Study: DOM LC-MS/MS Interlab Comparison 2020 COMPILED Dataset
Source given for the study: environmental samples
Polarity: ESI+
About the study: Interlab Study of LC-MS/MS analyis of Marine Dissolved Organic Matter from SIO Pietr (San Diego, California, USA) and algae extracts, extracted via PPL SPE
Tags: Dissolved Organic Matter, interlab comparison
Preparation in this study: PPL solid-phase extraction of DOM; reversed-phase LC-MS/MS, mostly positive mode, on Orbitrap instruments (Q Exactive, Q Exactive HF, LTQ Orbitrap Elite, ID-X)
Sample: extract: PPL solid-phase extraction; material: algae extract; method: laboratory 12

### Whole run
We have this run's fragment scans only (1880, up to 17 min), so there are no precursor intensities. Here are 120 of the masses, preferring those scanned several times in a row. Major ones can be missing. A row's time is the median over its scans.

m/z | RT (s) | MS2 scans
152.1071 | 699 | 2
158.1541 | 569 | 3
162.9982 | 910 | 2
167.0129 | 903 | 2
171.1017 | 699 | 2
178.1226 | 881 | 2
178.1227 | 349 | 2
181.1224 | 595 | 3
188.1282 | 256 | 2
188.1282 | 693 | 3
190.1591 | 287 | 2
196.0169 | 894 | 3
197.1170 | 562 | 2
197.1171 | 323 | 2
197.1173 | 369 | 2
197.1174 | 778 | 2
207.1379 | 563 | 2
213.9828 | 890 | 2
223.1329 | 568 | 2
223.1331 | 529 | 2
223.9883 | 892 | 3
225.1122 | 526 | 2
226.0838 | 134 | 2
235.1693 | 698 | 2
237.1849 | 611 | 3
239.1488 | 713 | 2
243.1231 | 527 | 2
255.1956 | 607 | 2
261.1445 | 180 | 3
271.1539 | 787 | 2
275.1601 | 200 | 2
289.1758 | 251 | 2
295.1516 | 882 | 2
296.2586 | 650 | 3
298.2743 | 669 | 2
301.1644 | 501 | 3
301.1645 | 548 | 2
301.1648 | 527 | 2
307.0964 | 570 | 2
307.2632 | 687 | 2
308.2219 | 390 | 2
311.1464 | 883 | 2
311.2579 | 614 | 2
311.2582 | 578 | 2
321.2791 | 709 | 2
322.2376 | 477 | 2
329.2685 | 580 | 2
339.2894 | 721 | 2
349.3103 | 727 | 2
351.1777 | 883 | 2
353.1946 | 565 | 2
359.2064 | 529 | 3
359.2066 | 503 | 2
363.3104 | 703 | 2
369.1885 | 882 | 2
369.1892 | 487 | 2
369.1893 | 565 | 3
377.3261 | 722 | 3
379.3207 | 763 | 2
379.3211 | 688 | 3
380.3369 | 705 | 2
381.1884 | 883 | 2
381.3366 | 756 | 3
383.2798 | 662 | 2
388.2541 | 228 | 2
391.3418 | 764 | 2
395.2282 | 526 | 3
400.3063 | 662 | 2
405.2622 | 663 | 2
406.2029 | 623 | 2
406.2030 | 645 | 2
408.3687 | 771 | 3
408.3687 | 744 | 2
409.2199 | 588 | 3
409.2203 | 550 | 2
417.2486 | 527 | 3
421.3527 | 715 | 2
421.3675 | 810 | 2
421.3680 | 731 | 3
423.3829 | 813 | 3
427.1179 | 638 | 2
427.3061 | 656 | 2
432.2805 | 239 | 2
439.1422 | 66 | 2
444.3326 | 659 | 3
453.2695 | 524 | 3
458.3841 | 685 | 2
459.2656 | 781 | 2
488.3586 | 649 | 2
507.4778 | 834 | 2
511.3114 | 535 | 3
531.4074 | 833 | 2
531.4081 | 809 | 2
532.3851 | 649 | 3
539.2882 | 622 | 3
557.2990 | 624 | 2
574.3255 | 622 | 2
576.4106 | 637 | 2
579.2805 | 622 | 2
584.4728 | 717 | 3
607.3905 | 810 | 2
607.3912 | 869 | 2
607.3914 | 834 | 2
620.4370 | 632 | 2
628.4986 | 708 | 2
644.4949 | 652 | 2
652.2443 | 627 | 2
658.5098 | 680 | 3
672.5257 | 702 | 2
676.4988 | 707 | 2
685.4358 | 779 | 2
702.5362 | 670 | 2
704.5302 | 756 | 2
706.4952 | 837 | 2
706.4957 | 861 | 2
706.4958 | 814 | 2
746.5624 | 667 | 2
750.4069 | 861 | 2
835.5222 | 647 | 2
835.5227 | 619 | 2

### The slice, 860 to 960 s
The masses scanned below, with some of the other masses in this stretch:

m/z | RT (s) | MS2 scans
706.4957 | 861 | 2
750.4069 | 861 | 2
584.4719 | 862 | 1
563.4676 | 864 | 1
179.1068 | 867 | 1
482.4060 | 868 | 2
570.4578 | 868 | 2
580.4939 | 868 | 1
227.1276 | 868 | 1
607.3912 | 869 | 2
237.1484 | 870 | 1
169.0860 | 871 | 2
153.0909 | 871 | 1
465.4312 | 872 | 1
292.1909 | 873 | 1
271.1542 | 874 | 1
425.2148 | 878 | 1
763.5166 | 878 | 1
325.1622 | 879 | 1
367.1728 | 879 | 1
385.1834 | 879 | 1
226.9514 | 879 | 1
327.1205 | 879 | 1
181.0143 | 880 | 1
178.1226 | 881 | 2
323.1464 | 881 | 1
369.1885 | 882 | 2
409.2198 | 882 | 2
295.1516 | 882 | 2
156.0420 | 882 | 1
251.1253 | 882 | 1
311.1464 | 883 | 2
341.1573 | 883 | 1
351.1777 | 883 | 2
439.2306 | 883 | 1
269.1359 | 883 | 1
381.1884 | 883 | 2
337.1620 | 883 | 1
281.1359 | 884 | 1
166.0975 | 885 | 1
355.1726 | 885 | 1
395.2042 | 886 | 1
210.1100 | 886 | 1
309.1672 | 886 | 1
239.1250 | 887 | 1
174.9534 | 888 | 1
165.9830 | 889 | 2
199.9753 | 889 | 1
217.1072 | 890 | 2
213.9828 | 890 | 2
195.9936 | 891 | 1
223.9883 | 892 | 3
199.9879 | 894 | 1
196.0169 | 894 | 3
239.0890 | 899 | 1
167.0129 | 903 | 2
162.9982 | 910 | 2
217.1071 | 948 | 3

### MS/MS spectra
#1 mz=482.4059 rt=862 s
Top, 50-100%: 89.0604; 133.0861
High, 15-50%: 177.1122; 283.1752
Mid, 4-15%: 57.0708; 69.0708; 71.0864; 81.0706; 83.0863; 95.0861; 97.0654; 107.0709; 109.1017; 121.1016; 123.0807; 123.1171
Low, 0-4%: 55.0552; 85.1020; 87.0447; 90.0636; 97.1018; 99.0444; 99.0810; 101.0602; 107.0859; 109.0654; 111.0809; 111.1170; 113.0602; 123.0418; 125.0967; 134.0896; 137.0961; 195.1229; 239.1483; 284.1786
Likely formula C25H52O7 ([M+NH4]+, ion C25H56NO7+). Confidence 0.93.
Candidates for C25H52O7 [M+NH4]+, with the chance of each: CCCCCCCCCCCCCOCCOCCOCCOCCOCCOCCO (15%); CCCCCCCCCCCC(C)OCCOCCOCCOCCOCCOCCO (in silico) (5%); other (80%)

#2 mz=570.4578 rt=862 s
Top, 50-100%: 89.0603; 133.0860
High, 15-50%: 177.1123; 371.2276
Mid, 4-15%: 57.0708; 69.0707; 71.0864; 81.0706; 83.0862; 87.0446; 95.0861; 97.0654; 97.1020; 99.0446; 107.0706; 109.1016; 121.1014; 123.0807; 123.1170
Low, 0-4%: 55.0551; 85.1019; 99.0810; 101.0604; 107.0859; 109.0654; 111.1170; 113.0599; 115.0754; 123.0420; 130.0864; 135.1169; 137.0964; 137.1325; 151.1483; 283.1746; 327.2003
Likely formula C29H60O9 ([M+NH4]+, ion C29H64NO9+). Confidence 0.91. Class: Organooxygen compounds.

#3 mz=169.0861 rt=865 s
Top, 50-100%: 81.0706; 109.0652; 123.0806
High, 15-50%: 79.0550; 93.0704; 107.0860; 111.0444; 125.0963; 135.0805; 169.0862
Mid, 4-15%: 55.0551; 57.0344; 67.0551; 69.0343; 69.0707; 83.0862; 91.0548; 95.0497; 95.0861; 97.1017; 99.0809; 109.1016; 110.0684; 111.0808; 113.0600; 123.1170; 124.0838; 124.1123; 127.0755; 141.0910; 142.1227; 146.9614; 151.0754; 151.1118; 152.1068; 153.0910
The ion is C9H13O3+. Confidence 0.99.

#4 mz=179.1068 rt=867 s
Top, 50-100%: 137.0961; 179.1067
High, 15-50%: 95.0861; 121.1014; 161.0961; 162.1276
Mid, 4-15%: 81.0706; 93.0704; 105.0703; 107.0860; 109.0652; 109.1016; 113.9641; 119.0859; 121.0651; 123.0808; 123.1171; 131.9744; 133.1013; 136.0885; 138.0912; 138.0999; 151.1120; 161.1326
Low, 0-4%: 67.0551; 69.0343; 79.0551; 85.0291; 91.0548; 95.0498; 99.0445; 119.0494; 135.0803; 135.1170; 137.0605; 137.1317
The ion is C11H15O2+. Confidence 1.00. Class: Organooxygen compounds.

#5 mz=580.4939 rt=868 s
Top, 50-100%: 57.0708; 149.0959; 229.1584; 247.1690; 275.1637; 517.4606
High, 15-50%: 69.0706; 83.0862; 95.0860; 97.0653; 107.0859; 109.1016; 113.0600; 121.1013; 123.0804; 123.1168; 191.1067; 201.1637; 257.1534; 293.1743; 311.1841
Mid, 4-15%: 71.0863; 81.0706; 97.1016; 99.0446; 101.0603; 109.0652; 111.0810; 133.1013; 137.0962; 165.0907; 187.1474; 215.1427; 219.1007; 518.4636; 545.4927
Likely formula C35H62O5 ([M+NH4]+, ion C35H66NO5+). Confidence 0.88.

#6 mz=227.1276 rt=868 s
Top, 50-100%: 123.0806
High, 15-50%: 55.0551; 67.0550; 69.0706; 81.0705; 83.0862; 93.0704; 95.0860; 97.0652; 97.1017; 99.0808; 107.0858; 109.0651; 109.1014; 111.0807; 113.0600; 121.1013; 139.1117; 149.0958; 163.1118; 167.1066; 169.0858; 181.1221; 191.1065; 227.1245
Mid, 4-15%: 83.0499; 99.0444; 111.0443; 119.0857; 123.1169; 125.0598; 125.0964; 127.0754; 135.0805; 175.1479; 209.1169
Likely formula C12H18O4 ([M+H]+, ion C12H19O4+). Confidence 0.74.

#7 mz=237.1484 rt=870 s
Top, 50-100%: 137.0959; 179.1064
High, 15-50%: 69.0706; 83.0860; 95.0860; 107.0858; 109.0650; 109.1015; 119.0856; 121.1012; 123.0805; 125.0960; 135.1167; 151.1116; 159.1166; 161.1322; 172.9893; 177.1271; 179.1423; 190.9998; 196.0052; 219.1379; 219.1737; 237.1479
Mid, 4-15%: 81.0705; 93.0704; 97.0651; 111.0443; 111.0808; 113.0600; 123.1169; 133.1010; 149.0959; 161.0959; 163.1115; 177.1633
Likely formula C14H20O3 ([M+H]+, ion C14H21O3+). Confidence 0.92.

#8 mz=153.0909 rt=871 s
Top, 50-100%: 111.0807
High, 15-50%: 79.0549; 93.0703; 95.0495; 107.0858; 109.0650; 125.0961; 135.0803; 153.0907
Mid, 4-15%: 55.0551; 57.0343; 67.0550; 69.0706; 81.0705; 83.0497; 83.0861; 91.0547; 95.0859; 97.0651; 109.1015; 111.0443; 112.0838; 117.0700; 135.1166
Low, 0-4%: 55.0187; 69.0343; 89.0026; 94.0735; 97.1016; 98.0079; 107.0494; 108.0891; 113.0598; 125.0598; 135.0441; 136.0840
The ion is C9H13O2+. Confidence 1.00.

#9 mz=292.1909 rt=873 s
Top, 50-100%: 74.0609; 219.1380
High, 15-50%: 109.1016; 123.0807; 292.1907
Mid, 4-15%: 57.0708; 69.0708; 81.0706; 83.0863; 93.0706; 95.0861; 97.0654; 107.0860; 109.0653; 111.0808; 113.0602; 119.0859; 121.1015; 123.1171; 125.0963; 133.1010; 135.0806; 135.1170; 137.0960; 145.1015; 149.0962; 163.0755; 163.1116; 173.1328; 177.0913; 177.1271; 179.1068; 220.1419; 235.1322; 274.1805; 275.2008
The ion is C17H26NO3+. Confidence 0.98.

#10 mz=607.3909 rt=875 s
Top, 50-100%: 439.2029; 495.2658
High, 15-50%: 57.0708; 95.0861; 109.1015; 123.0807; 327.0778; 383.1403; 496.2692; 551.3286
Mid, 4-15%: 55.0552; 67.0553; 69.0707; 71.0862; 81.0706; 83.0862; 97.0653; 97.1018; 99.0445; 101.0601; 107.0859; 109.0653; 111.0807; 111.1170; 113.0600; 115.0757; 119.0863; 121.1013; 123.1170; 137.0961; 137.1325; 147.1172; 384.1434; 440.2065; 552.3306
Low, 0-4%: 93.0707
Likely formula C38H55O4P ([M+H]+, ion C38H56O4P+). Confidence 0.79. Class: Organic phosphoric acids and derivatives. A better scan would help confirm this.
Candidates for C38H55O4P [M+H]+, with the chance of each: CC(C)(C)c1ccc(OP(=O)(Oc2ccc(C(C)(C)C)cc2C(C)(C)C)Oc2ccc(C(C)(C)C)cc2C(C)(C)C)cc1 (in silico) (14%); other (86%)

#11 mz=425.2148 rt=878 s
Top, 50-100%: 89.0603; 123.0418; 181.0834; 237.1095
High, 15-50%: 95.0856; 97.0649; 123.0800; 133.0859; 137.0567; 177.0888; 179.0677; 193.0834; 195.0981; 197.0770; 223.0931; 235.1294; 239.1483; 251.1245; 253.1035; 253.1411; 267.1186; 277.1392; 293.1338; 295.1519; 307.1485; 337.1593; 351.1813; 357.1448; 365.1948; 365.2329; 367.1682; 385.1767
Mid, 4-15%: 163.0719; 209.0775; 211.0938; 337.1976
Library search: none. No confident formula. Losses from the precursor: C2H4O2 to 365.1948. Small ions: 95.0856 C7H11+, 89.0603 C4H9O2+. Often a marker: 89.0603 (polyethylene glycol unit); isomers are possible.

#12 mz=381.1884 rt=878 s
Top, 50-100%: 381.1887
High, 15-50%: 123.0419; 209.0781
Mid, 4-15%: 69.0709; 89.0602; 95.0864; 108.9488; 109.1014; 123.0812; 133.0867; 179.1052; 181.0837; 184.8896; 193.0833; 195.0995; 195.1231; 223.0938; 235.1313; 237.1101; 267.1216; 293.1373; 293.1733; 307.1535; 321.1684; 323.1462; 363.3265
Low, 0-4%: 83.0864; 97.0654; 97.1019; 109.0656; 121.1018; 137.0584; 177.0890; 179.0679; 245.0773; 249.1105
Likely formula C18H30O7 ([M+Na]+, ion C18H30NaO7+). Confidence 0.91.

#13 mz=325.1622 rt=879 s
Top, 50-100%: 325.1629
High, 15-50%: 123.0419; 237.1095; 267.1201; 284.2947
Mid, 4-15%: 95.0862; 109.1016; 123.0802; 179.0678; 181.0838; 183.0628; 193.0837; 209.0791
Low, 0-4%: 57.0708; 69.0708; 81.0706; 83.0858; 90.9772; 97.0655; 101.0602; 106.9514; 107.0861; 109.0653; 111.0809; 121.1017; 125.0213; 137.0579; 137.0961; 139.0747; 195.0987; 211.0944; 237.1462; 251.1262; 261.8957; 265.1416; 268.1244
Likely formula C15H26O6 ([M+Na]+, ion C15H26NaO6+). Confidence 0.78.

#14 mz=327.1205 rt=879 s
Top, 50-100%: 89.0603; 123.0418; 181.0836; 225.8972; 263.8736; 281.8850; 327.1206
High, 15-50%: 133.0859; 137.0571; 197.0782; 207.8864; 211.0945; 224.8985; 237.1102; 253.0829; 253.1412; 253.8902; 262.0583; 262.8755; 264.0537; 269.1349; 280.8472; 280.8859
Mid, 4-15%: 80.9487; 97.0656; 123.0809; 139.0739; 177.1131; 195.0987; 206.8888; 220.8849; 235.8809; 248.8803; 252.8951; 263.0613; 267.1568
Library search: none. No confident formula. Small ions: 97.0656 C6H9O+, 89.0603 C4H9O2+. Often a marker: 89.0603 (polyethylene glycol unit); isomers are possible.

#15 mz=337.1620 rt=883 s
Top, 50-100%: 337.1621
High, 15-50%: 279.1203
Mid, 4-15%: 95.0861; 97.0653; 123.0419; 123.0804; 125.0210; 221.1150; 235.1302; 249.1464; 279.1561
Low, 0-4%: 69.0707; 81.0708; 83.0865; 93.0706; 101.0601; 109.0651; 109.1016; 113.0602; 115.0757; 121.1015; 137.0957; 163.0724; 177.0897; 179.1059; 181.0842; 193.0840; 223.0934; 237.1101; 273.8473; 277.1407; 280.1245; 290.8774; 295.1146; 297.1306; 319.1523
Tentative composition C16H26NaO6+. Confidence 0.72.

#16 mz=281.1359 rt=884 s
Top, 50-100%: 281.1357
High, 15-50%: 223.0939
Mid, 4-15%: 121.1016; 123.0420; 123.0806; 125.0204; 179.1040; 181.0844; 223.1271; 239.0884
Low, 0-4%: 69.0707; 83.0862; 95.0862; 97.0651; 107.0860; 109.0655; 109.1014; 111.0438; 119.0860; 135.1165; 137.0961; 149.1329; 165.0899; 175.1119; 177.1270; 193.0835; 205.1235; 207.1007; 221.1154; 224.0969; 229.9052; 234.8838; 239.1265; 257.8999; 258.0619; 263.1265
Likely formula C13H22O5 ([M+Na]+, ion C13H22NaO5+). Confidence 0.94.

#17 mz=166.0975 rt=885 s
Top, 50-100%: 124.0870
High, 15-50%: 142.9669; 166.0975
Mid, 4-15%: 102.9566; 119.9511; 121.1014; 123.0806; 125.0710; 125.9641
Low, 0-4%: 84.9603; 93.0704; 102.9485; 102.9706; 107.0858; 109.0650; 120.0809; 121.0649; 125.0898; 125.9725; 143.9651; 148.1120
Likely formula C8H11N3O ([M+H]+, ion C8H12N3O+). Confidence 0.82.
Candidates for C8H11N3O [M+H]+, with the chance of each: N-(2,5-dimethylpyrimidin-4-yl)acetamide, CC(=O)Nc1nc(C)ncc1C (in silico) (8%); N-(4,6-dimethylpyrimidin-2-yl)acetamide, CC(=O)Nc1nc(C)cc(C)n1 (4%); other (88%)

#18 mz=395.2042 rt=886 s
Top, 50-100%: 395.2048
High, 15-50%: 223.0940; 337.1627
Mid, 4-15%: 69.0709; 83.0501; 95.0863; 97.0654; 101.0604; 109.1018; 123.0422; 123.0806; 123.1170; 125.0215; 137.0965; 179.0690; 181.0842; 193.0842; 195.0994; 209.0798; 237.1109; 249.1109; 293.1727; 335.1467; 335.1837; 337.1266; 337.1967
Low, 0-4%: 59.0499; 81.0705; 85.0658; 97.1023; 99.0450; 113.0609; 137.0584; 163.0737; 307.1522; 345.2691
Tentative composition C19H32NaO7+. Confidence 0.63.
Candidates for C19H32O7 [M+Na]+, with the chance of each: Myriaporone 3, CC=CC(C)C1OC1(C)C(O)C(CO)C(=O)C1COC(O)(CC)CC1O (20%); other (80%)

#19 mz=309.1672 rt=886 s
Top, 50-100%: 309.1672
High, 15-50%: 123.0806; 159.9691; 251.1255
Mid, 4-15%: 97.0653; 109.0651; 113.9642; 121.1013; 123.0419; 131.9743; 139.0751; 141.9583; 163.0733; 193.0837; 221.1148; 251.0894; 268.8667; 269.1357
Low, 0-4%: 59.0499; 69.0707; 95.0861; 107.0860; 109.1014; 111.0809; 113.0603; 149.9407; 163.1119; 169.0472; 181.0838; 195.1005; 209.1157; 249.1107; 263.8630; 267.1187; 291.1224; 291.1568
Tentative composition C15H26NaO5+. Confidence 0.65.

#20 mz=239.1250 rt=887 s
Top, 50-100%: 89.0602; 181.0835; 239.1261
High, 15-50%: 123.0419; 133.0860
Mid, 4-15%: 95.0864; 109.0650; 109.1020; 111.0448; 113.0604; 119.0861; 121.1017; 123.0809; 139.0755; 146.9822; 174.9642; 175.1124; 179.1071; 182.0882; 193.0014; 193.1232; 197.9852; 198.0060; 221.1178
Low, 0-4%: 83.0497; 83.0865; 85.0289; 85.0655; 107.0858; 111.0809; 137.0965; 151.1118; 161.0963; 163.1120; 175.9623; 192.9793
Tentative composition C11H20NaO4+. Confidence 0.60.

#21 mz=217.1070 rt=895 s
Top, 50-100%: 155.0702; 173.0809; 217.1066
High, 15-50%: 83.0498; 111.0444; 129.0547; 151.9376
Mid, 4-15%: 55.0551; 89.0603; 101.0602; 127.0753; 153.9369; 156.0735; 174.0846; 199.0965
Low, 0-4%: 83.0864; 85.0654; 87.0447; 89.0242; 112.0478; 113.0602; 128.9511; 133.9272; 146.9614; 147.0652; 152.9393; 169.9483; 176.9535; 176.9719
[M+H]+ of C10H16O5; a weak lead is Lactone G (AA-DEG), O=C1CCCCC(=O)OCCOCCO1 or something close to it. Confidence 0.61.
Candidates for C10H16O5 [M+H]+, with the chance of each: Lactone G (AA-DEG), O=C1CCCCC(=O)OCCOCCO1 (31%); other (69%)

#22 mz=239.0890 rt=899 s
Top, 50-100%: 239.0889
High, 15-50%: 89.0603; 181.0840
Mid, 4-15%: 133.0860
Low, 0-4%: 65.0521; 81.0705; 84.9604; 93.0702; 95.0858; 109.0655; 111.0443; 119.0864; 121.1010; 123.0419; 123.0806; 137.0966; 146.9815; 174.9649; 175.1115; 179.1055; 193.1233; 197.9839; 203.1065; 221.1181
Tentative composition C10H16NaO5+. Confidence 0.67.

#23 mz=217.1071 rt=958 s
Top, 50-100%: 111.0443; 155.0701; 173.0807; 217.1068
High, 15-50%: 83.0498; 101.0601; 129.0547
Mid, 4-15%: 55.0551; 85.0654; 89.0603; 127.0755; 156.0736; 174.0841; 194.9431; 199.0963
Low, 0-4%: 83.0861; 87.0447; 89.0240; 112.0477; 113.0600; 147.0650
[M+H]+ of C10H16O5; a weak lead is Lactone G (AA-DEG), O=C1CCCCC(=O)OCCOCCO1 or something close to it. Confidence 0.63.
Candidates for C10H16O5 [M+H]+, with the chance of each: Lactone G (AA-DEG), O=C1CCCCC(=O)OCCOCCO1 (31%); other (69%)

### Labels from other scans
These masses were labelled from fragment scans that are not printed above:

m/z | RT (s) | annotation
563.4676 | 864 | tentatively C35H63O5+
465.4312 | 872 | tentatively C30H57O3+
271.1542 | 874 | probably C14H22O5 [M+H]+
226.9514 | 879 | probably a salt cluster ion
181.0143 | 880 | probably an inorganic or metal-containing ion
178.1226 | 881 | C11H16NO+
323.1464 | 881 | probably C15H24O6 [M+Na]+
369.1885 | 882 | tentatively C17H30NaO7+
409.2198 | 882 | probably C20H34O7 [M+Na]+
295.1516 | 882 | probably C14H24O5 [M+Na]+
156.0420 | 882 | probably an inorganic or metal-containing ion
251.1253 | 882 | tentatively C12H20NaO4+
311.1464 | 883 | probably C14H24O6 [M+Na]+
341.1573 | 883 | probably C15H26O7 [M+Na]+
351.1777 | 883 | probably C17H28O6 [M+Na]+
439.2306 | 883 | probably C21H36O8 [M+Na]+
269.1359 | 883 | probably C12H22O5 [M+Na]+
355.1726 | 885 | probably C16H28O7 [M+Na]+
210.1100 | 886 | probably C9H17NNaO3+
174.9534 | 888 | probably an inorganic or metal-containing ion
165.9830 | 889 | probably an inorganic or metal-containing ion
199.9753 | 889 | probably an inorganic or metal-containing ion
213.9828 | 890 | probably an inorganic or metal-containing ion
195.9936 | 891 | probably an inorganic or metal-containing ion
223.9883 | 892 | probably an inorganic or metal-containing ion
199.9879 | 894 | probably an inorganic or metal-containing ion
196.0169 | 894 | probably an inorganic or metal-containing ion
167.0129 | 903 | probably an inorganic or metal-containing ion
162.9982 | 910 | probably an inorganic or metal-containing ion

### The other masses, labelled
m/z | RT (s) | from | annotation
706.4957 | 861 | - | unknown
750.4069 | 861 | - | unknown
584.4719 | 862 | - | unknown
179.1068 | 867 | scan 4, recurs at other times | C11H15O2+ (perhaps background, or a peak's tail)
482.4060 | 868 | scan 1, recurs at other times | probably C25H52O7 [M+NH4]+ (perhaps background, or a peak's tail)
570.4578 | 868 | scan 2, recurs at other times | probably C29H60O9 [M+NH4]+ (perhaps background, or a peak's tail)
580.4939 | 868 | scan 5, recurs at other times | probably C35H62O5 [M+NH4]+ (perhaps background, or a peak's tail)
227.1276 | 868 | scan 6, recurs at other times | probably C12H18O4 [M+H]+ (perhaps background, or a peak's tail)
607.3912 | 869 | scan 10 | probably C38H55O4P [M+H]+
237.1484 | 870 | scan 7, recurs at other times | probably C14H20O3 [M+H]+ (perhaps background, or a peak's tail)
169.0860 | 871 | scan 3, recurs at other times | C9H13O3+ (perhaps background, or a peak's tail)
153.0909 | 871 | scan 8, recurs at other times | C9H13O2+ (perhaps background, or a peak's tail)
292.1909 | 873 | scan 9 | C17H26NO3+
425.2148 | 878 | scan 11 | unknown
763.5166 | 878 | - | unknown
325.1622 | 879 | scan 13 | probably C15H26O6 [M+Na]+
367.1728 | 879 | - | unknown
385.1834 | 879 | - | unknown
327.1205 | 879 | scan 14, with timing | probably [M+K]+ of the molecule that gives 311.1464 (C14H24O6)
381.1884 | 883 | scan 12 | probably C18H30O7 [M+Na]+
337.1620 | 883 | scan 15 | tentatively C16H26NaO6+
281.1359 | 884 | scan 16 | probably C13H22O5 [M+Na]+
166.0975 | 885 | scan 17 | probably C8H11N3O [M+H]+
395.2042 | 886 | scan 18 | tentatively C19H32NaO7+
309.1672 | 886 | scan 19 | tentatively C15H26NaO5+
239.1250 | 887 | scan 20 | tentatively C11H20NaO4+
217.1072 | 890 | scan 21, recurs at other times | tentatively Lactone G (AA-DEG) or an isomer, C10H16O5 [M+H]+, usually a lab contaminant (perhaps background, or a peak's tail)
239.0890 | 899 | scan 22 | tentatively C10H16NaO5+
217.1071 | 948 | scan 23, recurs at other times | tentatively Lactone G (AA-DEG) or an isomer, C10H16O5 [M+H]+, usually a lab contaminant (perhaps background, or a peak's tail)

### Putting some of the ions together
- At 883 s, 2 masses probably come from one molecule, C14H24O6: 311.1464 [M+Na]+ and 327.1205 [M+K]+.